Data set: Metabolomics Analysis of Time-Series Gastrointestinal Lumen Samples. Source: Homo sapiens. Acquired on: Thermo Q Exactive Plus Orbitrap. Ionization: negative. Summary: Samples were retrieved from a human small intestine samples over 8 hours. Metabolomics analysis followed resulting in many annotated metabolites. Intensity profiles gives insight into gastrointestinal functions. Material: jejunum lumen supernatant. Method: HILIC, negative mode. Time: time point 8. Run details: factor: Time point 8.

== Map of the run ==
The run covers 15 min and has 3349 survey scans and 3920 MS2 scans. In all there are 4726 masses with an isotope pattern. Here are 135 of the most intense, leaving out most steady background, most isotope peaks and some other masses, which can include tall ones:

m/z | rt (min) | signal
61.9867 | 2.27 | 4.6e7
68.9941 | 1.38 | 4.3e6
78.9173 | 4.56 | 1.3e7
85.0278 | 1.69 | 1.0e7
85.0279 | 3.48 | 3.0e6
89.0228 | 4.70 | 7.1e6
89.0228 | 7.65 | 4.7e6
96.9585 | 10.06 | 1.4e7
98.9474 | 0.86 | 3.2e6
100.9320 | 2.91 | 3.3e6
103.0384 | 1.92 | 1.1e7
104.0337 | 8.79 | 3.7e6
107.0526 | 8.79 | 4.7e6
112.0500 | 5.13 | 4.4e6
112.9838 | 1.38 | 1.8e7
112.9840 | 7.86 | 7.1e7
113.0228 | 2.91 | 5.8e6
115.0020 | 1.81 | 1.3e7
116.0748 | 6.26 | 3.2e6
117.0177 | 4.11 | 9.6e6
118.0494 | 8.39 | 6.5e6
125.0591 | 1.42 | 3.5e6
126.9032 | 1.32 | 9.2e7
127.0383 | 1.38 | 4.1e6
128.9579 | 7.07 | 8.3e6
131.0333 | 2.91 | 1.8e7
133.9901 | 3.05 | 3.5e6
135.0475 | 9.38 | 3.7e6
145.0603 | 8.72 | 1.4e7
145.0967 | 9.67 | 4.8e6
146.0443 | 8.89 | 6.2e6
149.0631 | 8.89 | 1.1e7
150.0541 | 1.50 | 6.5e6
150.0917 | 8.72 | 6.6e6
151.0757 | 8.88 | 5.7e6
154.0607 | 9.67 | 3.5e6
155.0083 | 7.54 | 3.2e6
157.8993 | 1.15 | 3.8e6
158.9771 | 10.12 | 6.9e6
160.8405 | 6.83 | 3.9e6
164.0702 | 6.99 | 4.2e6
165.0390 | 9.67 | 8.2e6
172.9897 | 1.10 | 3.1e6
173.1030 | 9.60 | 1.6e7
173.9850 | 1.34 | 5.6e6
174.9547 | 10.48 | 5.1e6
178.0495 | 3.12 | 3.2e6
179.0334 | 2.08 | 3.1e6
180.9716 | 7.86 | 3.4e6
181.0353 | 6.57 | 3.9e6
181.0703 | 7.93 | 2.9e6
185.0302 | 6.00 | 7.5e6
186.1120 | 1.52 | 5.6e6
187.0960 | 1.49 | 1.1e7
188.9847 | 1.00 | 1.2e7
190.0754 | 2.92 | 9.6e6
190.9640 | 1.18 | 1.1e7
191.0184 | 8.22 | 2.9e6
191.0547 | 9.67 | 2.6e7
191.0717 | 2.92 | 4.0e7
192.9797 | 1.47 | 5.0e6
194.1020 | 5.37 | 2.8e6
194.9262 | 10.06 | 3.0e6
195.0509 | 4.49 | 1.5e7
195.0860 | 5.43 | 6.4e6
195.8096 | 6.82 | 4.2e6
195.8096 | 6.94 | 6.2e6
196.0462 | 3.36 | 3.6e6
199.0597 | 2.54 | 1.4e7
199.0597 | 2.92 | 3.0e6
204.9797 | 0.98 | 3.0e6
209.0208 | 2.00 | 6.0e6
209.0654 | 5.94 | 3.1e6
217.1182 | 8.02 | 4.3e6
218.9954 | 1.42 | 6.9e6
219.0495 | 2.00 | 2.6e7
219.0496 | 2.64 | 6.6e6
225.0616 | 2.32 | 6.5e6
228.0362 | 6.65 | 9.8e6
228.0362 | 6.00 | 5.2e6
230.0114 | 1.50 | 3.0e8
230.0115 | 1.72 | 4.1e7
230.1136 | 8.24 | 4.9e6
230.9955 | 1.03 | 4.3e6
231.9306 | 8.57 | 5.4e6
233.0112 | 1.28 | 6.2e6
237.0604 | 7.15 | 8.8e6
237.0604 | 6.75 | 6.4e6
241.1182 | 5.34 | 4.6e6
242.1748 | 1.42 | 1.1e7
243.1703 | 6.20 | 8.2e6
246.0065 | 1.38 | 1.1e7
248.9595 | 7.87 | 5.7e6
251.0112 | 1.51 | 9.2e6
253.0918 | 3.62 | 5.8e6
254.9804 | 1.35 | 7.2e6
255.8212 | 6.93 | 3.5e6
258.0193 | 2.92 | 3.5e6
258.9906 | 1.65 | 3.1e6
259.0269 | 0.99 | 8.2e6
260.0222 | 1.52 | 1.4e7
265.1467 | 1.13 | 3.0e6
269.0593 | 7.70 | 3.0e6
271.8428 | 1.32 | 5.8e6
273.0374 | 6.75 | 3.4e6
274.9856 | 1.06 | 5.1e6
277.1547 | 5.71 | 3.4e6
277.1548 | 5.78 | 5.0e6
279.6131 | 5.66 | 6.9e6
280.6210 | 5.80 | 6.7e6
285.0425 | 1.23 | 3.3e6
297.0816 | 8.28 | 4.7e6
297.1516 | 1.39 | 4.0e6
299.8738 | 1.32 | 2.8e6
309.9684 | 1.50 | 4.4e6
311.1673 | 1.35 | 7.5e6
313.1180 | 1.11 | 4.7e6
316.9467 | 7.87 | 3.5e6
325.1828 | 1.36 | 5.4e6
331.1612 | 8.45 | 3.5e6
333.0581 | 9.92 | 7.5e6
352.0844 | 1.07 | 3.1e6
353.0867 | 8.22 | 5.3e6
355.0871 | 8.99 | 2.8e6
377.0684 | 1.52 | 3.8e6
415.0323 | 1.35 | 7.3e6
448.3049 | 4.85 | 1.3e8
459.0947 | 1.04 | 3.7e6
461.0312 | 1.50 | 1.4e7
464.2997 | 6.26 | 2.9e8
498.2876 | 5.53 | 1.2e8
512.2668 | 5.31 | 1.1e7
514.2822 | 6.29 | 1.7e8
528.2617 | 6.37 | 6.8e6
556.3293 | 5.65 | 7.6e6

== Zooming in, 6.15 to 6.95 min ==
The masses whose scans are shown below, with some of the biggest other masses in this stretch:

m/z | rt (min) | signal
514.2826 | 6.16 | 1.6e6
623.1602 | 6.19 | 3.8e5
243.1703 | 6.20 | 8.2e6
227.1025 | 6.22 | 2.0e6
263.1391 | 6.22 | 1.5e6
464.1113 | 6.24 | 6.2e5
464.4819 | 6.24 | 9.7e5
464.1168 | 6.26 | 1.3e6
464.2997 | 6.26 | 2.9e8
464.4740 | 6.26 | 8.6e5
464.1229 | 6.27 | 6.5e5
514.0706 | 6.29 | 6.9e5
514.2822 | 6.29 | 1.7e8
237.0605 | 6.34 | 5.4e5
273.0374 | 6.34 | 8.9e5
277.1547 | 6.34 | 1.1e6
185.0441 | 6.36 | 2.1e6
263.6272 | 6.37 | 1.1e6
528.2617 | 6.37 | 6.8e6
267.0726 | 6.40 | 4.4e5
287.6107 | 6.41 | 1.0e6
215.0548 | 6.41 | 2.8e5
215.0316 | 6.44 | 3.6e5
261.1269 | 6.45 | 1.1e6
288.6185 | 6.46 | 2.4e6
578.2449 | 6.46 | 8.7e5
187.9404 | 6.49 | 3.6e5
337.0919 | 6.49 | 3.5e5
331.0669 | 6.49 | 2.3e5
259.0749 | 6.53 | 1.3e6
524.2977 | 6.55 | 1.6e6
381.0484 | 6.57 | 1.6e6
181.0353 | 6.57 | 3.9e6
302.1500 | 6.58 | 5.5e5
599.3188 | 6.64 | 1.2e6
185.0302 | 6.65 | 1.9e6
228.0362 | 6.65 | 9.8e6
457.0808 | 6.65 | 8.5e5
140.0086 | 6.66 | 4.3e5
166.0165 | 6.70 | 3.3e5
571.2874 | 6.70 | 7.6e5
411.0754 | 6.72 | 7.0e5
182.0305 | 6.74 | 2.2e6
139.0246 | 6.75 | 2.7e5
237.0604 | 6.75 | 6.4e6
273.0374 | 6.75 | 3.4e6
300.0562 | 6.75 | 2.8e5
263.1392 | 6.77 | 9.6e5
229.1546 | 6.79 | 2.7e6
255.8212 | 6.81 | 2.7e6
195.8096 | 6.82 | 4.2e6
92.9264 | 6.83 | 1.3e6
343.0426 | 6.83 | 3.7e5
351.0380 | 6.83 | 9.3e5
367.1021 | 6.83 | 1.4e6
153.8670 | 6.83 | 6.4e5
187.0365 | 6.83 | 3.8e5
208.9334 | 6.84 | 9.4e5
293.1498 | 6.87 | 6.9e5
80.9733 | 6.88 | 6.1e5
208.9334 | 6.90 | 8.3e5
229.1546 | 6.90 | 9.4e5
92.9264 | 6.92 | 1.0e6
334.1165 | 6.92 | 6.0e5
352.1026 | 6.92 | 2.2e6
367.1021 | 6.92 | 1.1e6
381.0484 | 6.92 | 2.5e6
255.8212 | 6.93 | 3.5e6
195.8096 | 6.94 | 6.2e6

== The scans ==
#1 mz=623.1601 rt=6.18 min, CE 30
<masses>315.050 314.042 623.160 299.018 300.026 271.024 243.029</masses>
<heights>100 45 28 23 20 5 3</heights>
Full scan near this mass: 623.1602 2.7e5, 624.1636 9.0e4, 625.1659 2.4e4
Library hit: isorhamnetin-3-O-rutinoside; C28H32O16; [M-H]-; COc1cc(-c2oc3cc(O)cc(O)c3c(=O)c2OC2OC(COC3OC(C)C(O)C(O)C3O)C(O)C(O)C2O)ccc1O. Could also be COc1cc(-c2oc3cc(O)cc(O)c3c(=O)c2OCC2OC(OC3OC(C)C(O)C(O)C3O)C(O)C(O)C2O)ccc1O.
Peaks:
  623.160 = C28H31O16- (precursor)
  315.050 = C16H11O7-
  243.029 = C13H7O5-

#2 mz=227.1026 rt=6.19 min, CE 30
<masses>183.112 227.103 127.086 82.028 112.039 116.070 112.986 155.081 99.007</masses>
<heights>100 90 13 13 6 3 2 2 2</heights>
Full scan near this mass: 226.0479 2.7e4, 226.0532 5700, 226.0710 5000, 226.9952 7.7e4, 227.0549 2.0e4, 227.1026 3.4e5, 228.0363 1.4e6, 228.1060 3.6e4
Composition C10H15N2O4-; not identified further. Confidence 1.00.
Peaks:
  227.103 = C10H15N2O4- (precursor)
  183.112 = C9H15N2O2- (loss of CO2)
  127.086 = C6H11N2O-
  112.039 = C5H6NO2-
  82.028 = C4H4NO-

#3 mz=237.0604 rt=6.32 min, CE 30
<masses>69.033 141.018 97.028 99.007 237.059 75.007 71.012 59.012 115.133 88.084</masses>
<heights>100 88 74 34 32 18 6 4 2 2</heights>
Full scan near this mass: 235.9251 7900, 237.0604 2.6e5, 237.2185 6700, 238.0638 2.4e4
Composition C8H13O8-; not identified further. Confidence 1.00.
Peaks:
  237.059 = C8H13O8- (precursor)
  141.018 = C6H5O4-
  99.007 = C4H3O3-
  97.028 = C5H5O2-
  75.007 = C2H3O3-
  71.012 = C3H3O2-
  69.033 = C4H5O-

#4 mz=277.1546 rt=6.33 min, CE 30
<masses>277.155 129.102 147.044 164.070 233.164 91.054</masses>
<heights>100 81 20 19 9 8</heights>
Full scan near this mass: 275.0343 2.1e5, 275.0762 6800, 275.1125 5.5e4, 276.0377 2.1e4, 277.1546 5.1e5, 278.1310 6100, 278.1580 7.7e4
Composition C15H21N2O3-; not identified further. Confidence 1.00.
Peaks:
  277.155 = C15H21N2O3- (precursor)
  233.164 = C14H21N2O- (loss of CO2)
  164.070 = C9H10NO2-
  147.044 = C9H7O2-
  129.102 = C6H13N2O-
  91.054 = C7H7-

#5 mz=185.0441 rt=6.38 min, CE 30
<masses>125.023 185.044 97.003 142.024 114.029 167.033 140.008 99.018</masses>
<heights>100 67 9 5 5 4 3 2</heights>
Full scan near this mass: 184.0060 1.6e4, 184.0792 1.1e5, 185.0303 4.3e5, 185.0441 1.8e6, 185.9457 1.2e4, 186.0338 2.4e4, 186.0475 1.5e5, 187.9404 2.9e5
Precursor loses C2H4O2 to 125.023. Candidate ion formulas, none certain: C8H9O5- 0.94. If right, neutral C8H10O5, [M-H]-. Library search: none.

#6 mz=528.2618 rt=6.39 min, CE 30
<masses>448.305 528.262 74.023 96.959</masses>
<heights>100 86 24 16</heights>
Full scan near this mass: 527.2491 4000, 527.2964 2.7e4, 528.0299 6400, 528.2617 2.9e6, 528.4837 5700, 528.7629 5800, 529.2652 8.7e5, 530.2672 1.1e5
[M-H]- of C26H43NO8S; a weak lead is CC(CCC(=O)NCC(=O)O)C1CCC2C3C(O)CC4CC(OS(=O)(=O)O)CCC4(C)C3CCC12C or something close to it. Confidence 0.51.
Candidates for C26H43NO8S [M-H]-, with the chance of each:
  CC(CCC(=O)NCC(=O)O)C1CCC2C3C(O)CC4CC(OS(=O)(=O)O)CCC4(C)C3CCC12C, p=28%
  glycochenodeoxycholic acid 7-sulfate, CC(CCC(=O)NCC(=O)O)C1CCC2C3C(OS(=O)(=O)O)CC4CC(O)CCC4(C)C3CCC12C, p=12%
  glycodeoxycholic acid 3-sulfate, CC(CCC(=O)NCC(=O)O)C1CCC2C3CCC4CC(OS(=O)(=O)O)CCC4(C)C3CC(O)C12C, p=5%
  not listed, p=55%
Peaks:
  528.262 = C26H42NO8S- (precursor)
  448.305 = C26H42NO5- (loss of SO3)
  96.959 = HO4S-
  74.023 = C2H4NO2-

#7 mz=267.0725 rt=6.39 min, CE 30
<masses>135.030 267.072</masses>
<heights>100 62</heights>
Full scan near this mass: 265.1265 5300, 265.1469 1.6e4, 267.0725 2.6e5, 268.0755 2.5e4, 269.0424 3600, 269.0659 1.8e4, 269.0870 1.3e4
[M-H]- of C10H12N4O5; a weak lead is Inosine, O=c1nc[nH]c2c1ncn2C1OC(CO)C(O)C1O or something close to it. Confidence 0.52.
Candidates for C10H12N4O5 [M-H]-, with the chance of each:
  Inosine, O=c1nc[nH]c2c1ncn2C1OC(CO)C(O)C1O, p=34%
  Allopurinol riboside, OCC1OC(n2ncc3c(O)ncnc32)C(O)C1O, p=10%
  not listed, p=56%
Peaks:
  267.072 = C10H11N4O5- (precursor)
  135.030 = C5H3N4O-

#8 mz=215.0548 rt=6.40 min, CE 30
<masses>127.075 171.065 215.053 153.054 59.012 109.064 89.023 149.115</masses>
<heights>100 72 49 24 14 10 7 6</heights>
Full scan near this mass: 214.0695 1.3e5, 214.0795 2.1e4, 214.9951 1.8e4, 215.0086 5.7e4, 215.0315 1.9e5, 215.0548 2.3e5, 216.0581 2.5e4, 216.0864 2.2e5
Likely formula C9H12O6 ([M-H]-, ion C9H11O6-). Confidence 0.99.
Candidates for C9H12O6 [M-H]-, with the chance of each:
  cyclohexane-1,3,5-tricarboxylic acid, O=C(O)C1CC(C(=O)O)CC(C(=O)O)C1, p=12%
  not listed, p=88%
Peaks:
  215.053 = C9H11O6- (precursor)
  171.065 = C8H11O4- (loss of CO2)
  153.054 = C8H9O3- (loss of CH2O3)
  127.075 = C7H11O2- (loss of C2O4)
  109.064 = C7H9O-
  89.023 = C3H5O3-
  59.012 = C2H3O2-

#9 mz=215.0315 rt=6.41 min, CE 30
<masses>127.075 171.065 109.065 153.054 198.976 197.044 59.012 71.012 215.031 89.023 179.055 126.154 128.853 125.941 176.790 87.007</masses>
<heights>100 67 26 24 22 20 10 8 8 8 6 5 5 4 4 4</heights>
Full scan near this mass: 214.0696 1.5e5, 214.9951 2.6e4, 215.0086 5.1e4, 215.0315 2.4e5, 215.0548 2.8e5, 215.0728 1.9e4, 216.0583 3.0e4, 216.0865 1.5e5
Low-mass fragments fit 89.023 C3H5O3-, 71.012 C3H3O2-, 59.012 C2H3O2-. No confident formula. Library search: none. The spectrum may be mixed.

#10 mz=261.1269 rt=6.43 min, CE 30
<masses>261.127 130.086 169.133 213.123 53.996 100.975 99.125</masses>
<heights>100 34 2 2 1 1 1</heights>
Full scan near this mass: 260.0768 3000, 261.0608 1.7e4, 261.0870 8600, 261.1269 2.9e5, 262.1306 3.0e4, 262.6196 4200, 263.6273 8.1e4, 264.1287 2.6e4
Likely formula C11H22N2O3S ([M-H]-, ion C11H21N2O3S-). Confidence 1.00.
Candidates for C11H22N2O3S [M-H]-, with the chance of each:
  methionylisoleucine, CCC(C)C(NC(=O)C(N)CCSC)C(=O)O, p=8%
  Met-Leu, CSCCC(N)C(=O)NC(CC(C)C)C(=O)O, p=6%
  not listed, p=86%
Peaks:
  261.127 = C11H21N2O3S- (precursor)
  213.123 = C10H17N2O3- (loss of CH4S)
  169.133 = C9H17N2O- (loss of C2H4O2S)
  130.086 = C6H12NO2-

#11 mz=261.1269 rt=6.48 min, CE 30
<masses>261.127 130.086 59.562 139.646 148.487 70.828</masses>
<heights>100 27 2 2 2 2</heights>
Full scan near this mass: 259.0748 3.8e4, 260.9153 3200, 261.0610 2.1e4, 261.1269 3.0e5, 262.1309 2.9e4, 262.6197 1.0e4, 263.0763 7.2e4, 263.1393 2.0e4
Likely formula C11H22N2O3S ([M-H]-, ion C11H21N2O3S-). This scan alone may not settle the call. Confidence 0.77.
Candidates for C11H22N2O3S [M-H]-, with the chance of each:
  methionylisoleucine, CCC(C)C(NC(=O)C(N)CCSC)C(=O)O, p=20%
  Met-Leu, CSCCC(N)C(=O)NC(CC(C)C)C(=O)O, p=4%
  not listed, p=76%
Peaks:
  261.127 = C11H21N2O3S- (precursor)
  130.086 = C6H12NO2-

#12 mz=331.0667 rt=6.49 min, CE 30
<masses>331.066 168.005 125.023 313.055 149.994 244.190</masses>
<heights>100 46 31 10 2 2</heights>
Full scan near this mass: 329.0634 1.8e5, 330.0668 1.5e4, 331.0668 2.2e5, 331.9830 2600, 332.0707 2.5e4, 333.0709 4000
Likely formula C13H16O10 ([M-H]-, ion C13H15O10-). Confidence 0.94.
Peaks:
  331.066 = C13H15O10- (precursor)
  313.055 = C13H13O9- (loss of H2O)
  125.023 = C6H5O3-

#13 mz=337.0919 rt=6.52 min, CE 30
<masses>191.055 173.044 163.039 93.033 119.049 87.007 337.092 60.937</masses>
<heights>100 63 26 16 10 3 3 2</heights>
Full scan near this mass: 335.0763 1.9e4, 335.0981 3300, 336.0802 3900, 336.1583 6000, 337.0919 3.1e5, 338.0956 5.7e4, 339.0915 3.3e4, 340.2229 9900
[M-H]- of C16H18O8. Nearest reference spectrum 1,3,4-trihydroxy-5-[(E)-3-(4-hydroxyphenyl)prop-2-enoyl]oxycyclohexane-1-carboxylic acid, O=C(C=Cc1ccc(O)cc1)OC1CC(O)(C(=O)O)CC(O)C1O; the fit is partial, so an isomer is as likely.
Peaks:
  337.092 = C16H17O8- (precursor)
  191.055 = C7H11O6-
  173.044 = C7H9O5-
  163.039 = C9H7O3-
  93.033 = C6H5O-

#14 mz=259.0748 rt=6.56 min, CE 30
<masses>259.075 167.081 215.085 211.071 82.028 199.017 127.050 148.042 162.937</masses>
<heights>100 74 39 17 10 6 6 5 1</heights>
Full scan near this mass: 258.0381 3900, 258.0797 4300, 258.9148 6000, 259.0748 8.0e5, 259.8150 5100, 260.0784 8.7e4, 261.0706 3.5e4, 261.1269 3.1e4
[M-H]- of C10H16N2O4S; probably PyroGlu-Met, CSCCC(NC(=O)C1CCC(=O)N1)C(=O)O or a near isomer. Confidence 0.71.
Peaks:
  259.075 = C10H15N2O4S- (precursor)
  215.085 = C9H15N2O2S- (loss of CO2)
  211.071 = C9H11N2O4- (loss of CH4S)
  199.017 = C7H7N2O3S- (loss of C3H8O)
  167.081 = C8H11N2O2- (loss of C2H4O2S)
  148.042 = C5H10NO2S-
  127.050 = C5H7N2O2-
  82.028 = C4H4NO-

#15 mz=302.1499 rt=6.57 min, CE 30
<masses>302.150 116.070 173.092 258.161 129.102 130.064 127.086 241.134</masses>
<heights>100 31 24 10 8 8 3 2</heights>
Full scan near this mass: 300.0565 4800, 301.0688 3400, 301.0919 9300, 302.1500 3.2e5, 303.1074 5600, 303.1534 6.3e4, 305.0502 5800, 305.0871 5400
[M-H]- of C16H21N3O3; probably tryptophylvaline, CC(C)C(NC(=O)C(N)Cc1c[nH]c2ccccc12)C(=O)O or a near isomer. Confidence 0.72. Class: Carboxylic acids and derivatives.
Peaks:
  302.150 = C16H20N3O3- (precursor)
  258.161 = C15H20N3O- (loss of CO2)
  241.134 = C15H17N2O- (loss of CH3NO2)
  173.092 = C7H13N2O3-
  130.064 = C9H8N-
  129.102 = C6H13N2O-
  127.086 = C6H11N2O-
  116.070 = C5H10NO2-

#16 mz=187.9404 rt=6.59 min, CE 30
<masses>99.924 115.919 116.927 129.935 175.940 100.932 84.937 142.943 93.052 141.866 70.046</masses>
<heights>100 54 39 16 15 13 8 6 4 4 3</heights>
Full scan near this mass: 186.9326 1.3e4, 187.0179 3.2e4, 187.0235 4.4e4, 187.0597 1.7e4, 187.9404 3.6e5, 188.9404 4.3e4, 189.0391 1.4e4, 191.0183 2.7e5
Reads as inorganic or metal-containing ion. Confidence 0.80.

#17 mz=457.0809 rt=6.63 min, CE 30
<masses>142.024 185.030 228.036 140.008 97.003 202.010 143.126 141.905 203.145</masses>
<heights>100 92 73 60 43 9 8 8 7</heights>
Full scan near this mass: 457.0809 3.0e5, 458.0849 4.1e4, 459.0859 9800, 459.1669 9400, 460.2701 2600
Best ion formula, uncertain: C12H13N10O10-. Confidence 0.50.
Peaks:
  142.024 = C4H4N3O3-
  140.008 = C4H2N3O3-
  97.003 = C3HN2O2-

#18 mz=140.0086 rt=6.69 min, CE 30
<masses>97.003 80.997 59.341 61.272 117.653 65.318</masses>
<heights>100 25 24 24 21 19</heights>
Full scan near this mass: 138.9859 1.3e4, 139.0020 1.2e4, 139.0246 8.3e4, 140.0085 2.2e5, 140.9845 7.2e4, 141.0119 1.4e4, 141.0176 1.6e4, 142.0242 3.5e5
Elutes with scan 17, which has this ion among its fragments, so it may be a piece broken off in the ion source. Going by this scan only: Best ion formula, uncertain: C4H2N3O3-.

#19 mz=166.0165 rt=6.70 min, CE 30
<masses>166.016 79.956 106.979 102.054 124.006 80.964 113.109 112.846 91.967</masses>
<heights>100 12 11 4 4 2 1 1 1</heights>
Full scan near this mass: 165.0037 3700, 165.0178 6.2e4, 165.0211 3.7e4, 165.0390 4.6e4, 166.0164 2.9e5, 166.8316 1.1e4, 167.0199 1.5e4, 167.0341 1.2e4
Likely N-Acetyltaurine, CC(=O)NCCS(=O)(=O)O (C4H9NO4S, [M-H]-). Confidence 0.75.
Candidates for C4H9NO4S [M-H]-, with the chance of each:
  N-Acetyltaurine, CC(=O)NCCS(=O)(=O)O, p=75%
  not listed, p=25%
Peaks:
  166.016 = C4H8NO4S- (precursor)
  124.006 = C2H6NO3S- taurine
  106.979 = C2H3O3S- (loss of C2H5NO)
  102.054 = C4H8NO2- (loss of O2S)
  80.964 = HO3S- (loss of C4H7NO)

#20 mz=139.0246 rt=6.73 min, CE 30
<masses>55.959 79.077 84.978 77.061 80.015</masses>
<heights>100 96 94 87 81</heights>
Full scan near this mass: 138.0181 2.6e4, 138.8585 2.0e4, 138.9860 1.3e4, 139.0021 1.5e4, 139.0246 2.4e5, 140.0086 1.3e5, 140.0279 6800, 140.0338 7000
Best ion formula, uncertain: C4H3N4O2-. This ion alone may not settle the call. Some main peaks are unassigned, so the spectrum may be mixed.

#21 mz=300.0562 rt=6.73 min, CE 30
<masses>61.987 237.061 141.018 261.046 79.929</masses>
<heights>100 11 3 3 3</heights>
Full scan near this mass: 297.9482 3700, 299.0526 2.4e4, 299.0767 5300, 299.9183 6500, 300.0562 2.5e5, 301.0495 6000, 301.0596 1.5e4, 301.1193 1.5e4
Reads as inorganic or metal-containing ion. Confidence 0.80.

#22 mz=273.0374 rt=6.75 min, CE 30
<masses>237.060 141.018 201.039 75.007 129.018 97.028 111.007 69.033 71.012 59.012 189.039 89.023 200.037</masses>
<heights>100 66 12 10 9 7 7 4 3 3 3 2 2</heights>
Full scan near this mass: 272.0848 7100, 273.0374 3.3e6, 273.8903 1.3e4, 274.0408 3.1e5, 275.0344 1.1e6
Likely formula C8H14O8 ([M+Cl]-, ion C8H14ClO8-). Confidence 0.78.
Candidates for C8H14O8 [M+Cl]-, with the chance of each:
  3,4,5-trihydroxy-6-(1,2,3-trihydroxypropyl)oxan-2-one, O=C1OC(C(O)C(O)CO)C(O)C(O)C1O, p=9%
  O=C1OC(C(O)C(O)C(O)CO)C(O)C1O, p=9%
  O=C(O)C(=O)CC(O)C(O)C(O)C(O)CO, p=5%
  1,2,3,6,7,8-hexahydroxyoctane-4,5-dione, O=C(C(=O)C(O)C(O)CO)C(O)C(O)CO, p=5%
  3-Deoxy-manno-oct-2-ulosonic acid, O=C(O)C1(O)CC(O)C(O)C(C(O)CO)O1, p=5%
  not listed, p=67%
Peaks:
  237.060 = C8H13O8- (loss of HCl)
  201.039 = C8H9O6-
  141.018 = C6H5O4-
  129.018 = C5H5O4-
  111.007 = C5H3O3-
  97.028 = C5H5O2-
  75.007 = C2H3O3-
  69.033 = C4H5O-

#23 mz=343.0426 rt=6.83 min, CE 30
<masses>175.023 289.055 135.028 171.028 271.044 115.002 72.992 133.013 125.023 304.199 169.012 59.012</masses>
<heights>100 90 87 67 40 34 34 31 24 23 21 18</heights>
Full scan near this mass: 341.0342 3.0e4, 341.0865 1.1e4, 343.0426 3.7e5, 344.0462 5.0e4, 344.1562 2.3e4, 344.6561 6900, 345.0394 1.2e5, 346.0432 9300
Low-mass fragments fit 115.002 C4H3O4-, 72.992 C2HO3-, 59.012 C2H3O2-. Candidate ion formulas, none certain: C11H16ClO10- 0.23. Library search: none.

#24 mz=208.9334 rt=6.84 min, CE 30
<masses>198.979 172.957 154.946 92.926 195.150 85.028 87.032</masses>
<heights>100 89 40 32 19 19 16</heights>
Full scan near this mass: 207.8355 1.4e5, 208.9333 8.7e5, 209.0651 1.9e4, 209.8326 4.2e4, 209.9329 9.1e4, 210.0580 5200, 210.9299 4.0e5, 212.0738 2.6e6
Reads as inorganic or metal-containing ion. Confidence 0.65.

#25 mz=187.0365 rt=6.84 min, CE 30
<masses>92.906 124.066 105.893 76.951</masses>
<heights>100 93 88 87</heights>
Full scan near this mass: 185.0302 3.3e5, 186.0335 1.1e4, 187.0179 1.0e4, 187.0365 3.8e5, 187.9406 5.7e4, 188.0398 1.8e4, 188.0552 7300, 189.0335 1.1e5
Reads as inorganic or metal-containing ion. Confidence 0.65.

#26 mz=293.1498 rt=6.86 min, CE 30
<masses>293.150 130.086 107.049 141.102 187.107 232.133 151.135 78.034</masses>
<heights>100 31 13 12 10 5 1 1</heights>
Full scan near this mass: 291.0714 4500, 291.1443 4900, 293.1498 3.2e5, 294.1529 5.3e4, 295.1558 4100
[M-H]- of C15H22N2O4; a weak lead is H-Tyr-Leu-OH, CC(C)CC(NC(=O)C(N)Cc1ccc(O)cc1)C(=O)O or something close to it. Confidence 0.54.
Peaks:
  293.150 = C15H21N2O4- (precursor)
  232.133 = C14H18NO2- (loss of CH3NO2)
  187.107 = C8H15N2O3-
  141.102 = C7H13N2O-
  130.086 = C6H12NO2-
  107.049 = C7H7O-

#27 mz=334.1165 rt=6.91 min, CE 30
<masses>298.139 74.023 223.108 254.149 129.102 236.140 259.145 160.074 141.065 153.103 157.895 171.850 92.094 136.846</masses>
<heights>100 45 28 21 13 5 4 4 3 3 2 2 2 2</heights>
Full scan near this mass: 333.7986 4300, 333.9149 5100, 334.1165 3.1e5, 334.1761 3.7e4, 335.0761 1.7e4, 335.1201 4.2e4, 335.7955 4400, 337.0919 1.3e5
Likely formula C13H21N3O5 ([M+Cl]-, ion C13H21ClN3O5-). Confidence 0.78.
Candidates for C13H21N3O5 [M+Cl]-, with the chance of each:
  CC(C)CC(NC(=O)C1CCC(=O)N1)C(=O)NCC(=O)O (in silico), p=14%
  CCC(C)C(NC(=O)C1CCC(=O)N1)C(=O)NCC(=O)O (in silico), p=5%
  not listed, p=81%
Peaks:
  298.139 = C13H20N3O5- (loss of HCl)
  254.149 = C12H20N3O3- (loss of CHClO2)
  236.140 = C12H18N3O2- (loss of CH3ClO3)
  129.102 = C6H13N2O-
  74.023 = C2H4NO2-

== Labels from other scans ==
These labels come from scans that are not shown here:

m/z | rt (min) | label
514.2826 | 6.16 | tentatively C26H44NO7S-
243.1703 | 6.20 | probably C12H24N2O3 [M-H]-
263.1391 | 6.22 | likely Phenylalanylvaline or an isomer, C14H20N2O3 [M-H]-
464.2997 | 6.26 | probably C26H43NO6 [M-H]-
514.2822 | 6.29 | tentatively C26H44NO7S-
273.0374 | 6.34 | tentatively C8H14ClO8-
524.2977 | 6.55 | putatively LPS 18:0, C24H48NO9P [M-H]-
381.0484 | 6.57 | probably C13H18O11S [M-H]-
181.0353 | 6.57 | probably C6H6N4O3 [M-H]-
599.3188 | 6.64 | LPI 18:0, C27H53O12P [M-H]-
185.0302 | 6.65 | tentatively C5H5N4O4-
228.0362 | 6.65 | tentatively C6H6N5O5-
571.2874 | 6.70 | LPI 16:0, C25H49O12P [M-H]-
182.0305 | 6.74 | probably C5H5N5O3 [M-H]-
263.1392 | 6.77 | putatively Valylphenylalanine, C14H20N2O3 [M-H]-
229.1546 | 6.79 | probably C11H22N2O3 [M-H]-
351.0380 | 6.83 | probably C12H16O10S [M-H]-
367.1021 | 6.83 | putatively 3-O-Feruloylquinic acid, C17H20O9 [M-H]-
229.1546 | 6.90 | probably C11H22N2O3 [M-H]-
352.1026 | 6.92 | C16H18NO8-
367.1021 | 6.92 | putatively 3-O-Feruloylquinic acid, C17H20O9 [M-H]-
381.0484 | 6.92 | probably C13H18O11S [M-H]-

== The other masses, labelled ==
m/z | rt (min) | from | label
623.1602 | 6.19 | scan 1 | putatively isorhamnetin-3-O-rutinoside or an isomer, C28H32O16 [M-H]-
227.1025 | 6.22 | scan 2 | C10H15N2O4-
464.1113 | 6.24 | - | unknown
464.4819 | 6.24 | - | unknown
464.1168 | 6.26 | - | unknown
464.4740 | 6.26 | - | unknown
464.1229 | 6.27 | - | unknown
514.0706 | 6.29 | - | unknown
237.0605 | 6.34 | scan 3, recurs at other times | C8H13O8- (perhaps background, or a peak's tail)
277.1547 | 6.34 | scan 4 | C15H21N2O3-
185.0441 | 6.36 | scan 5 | unknown
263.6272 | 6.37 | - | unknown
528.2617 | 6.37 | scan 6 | tentatively CC(CCC(=O)NCC(=O)O)C1CCC2C3C(O)CC4CC(OS(=O)(=O)O)CCC4(C)C3CCC12C or an isomer, C26H43NO8S [M-H]-
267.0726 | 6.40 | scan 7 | tentatively Inosine or an isomer, C10H12N4O5 [M-H]-
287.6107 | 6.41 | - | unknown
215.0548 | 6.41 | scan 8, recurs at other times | probably C9H12O6 [M-H]- (perhaps background, or a peak's tail)
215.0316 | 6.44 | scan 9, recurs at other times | unknown (perhaps background, or a peak's tail)
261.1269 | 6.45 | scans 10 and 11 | probably C11H22N2O3S [M-H]-
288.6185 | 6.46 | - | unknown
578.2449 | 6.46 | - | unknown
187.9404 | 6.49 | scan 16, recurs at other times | probably an inorganic or metal-containing ion (perhaps background, or a peak's tail)
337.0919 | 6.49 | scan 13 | tentatively 1,3,4-trihydroxy-5-[(E)-3-(4-hydroxyphenyl)prop-2-enoyl]oxycyclohexane-1-carboxylic acid or an isomer, C16H18O8 [M-H]-
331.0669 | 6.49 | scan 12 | probably C13H16O10 [M-H]-
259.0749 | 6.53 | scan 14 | likely PyroGlu-Met or an isomer, C10H16N2O4S [M-H]-
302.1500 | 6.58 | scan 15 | likely tryptophylvaline or an isomer, C16H21N3O3 [M-H]-
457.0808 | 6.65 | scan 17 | tentatively C12H13N10O10-
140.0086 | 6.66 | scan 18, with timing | C4H2N3O3-, probably an in-source fragment of the molecule that gives 457.0808 (tentatively C12H13N10O10-)
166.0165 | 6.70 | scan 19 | likely N-Acetyltaurine, C4H9NO4S [M-H]-
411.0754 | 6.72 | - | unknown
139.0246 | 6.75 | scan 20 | tentatively C4H3N4O2- (the spectrum may be mixed)
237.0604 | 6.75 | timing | probably [M-H]- of the molecule that gives 273.0374 (C8H14O8)
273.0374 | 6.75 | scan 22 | probably C8H14O8 [M+Cl]-
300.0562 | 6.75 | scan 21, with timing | probably [M+NO3]- of the molecule that gives 273.0374 (C8H14O8)
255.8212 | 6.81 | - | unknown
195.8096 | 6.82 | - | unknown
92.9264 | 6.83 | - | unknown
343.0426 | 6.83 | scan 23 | unknown
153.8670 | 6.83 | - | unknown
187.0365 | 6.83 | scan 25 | probably an inorganic or metal-containing ion
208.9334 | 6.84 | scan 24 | probably an inorganic or metal-containing ion
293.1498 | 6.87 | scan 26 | tentatively H-Tyr-Leu-OH or an isomer, C15H22N2O4 [M-H]-
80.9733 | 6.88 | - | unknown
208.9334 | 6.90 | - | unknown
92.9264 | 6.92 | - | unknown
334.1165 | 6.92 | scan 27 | probably C13H21N3O5 [M+Cl]-
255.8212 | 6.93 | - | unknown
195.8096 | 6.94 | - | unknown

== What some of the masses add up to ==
- At 6.75 min, 3 masses probably come from one molecule, C8H14O8: 273.0374 [M+Cl]-, 237.0604 [M-H]- and 300.0562 [M+NO3]-.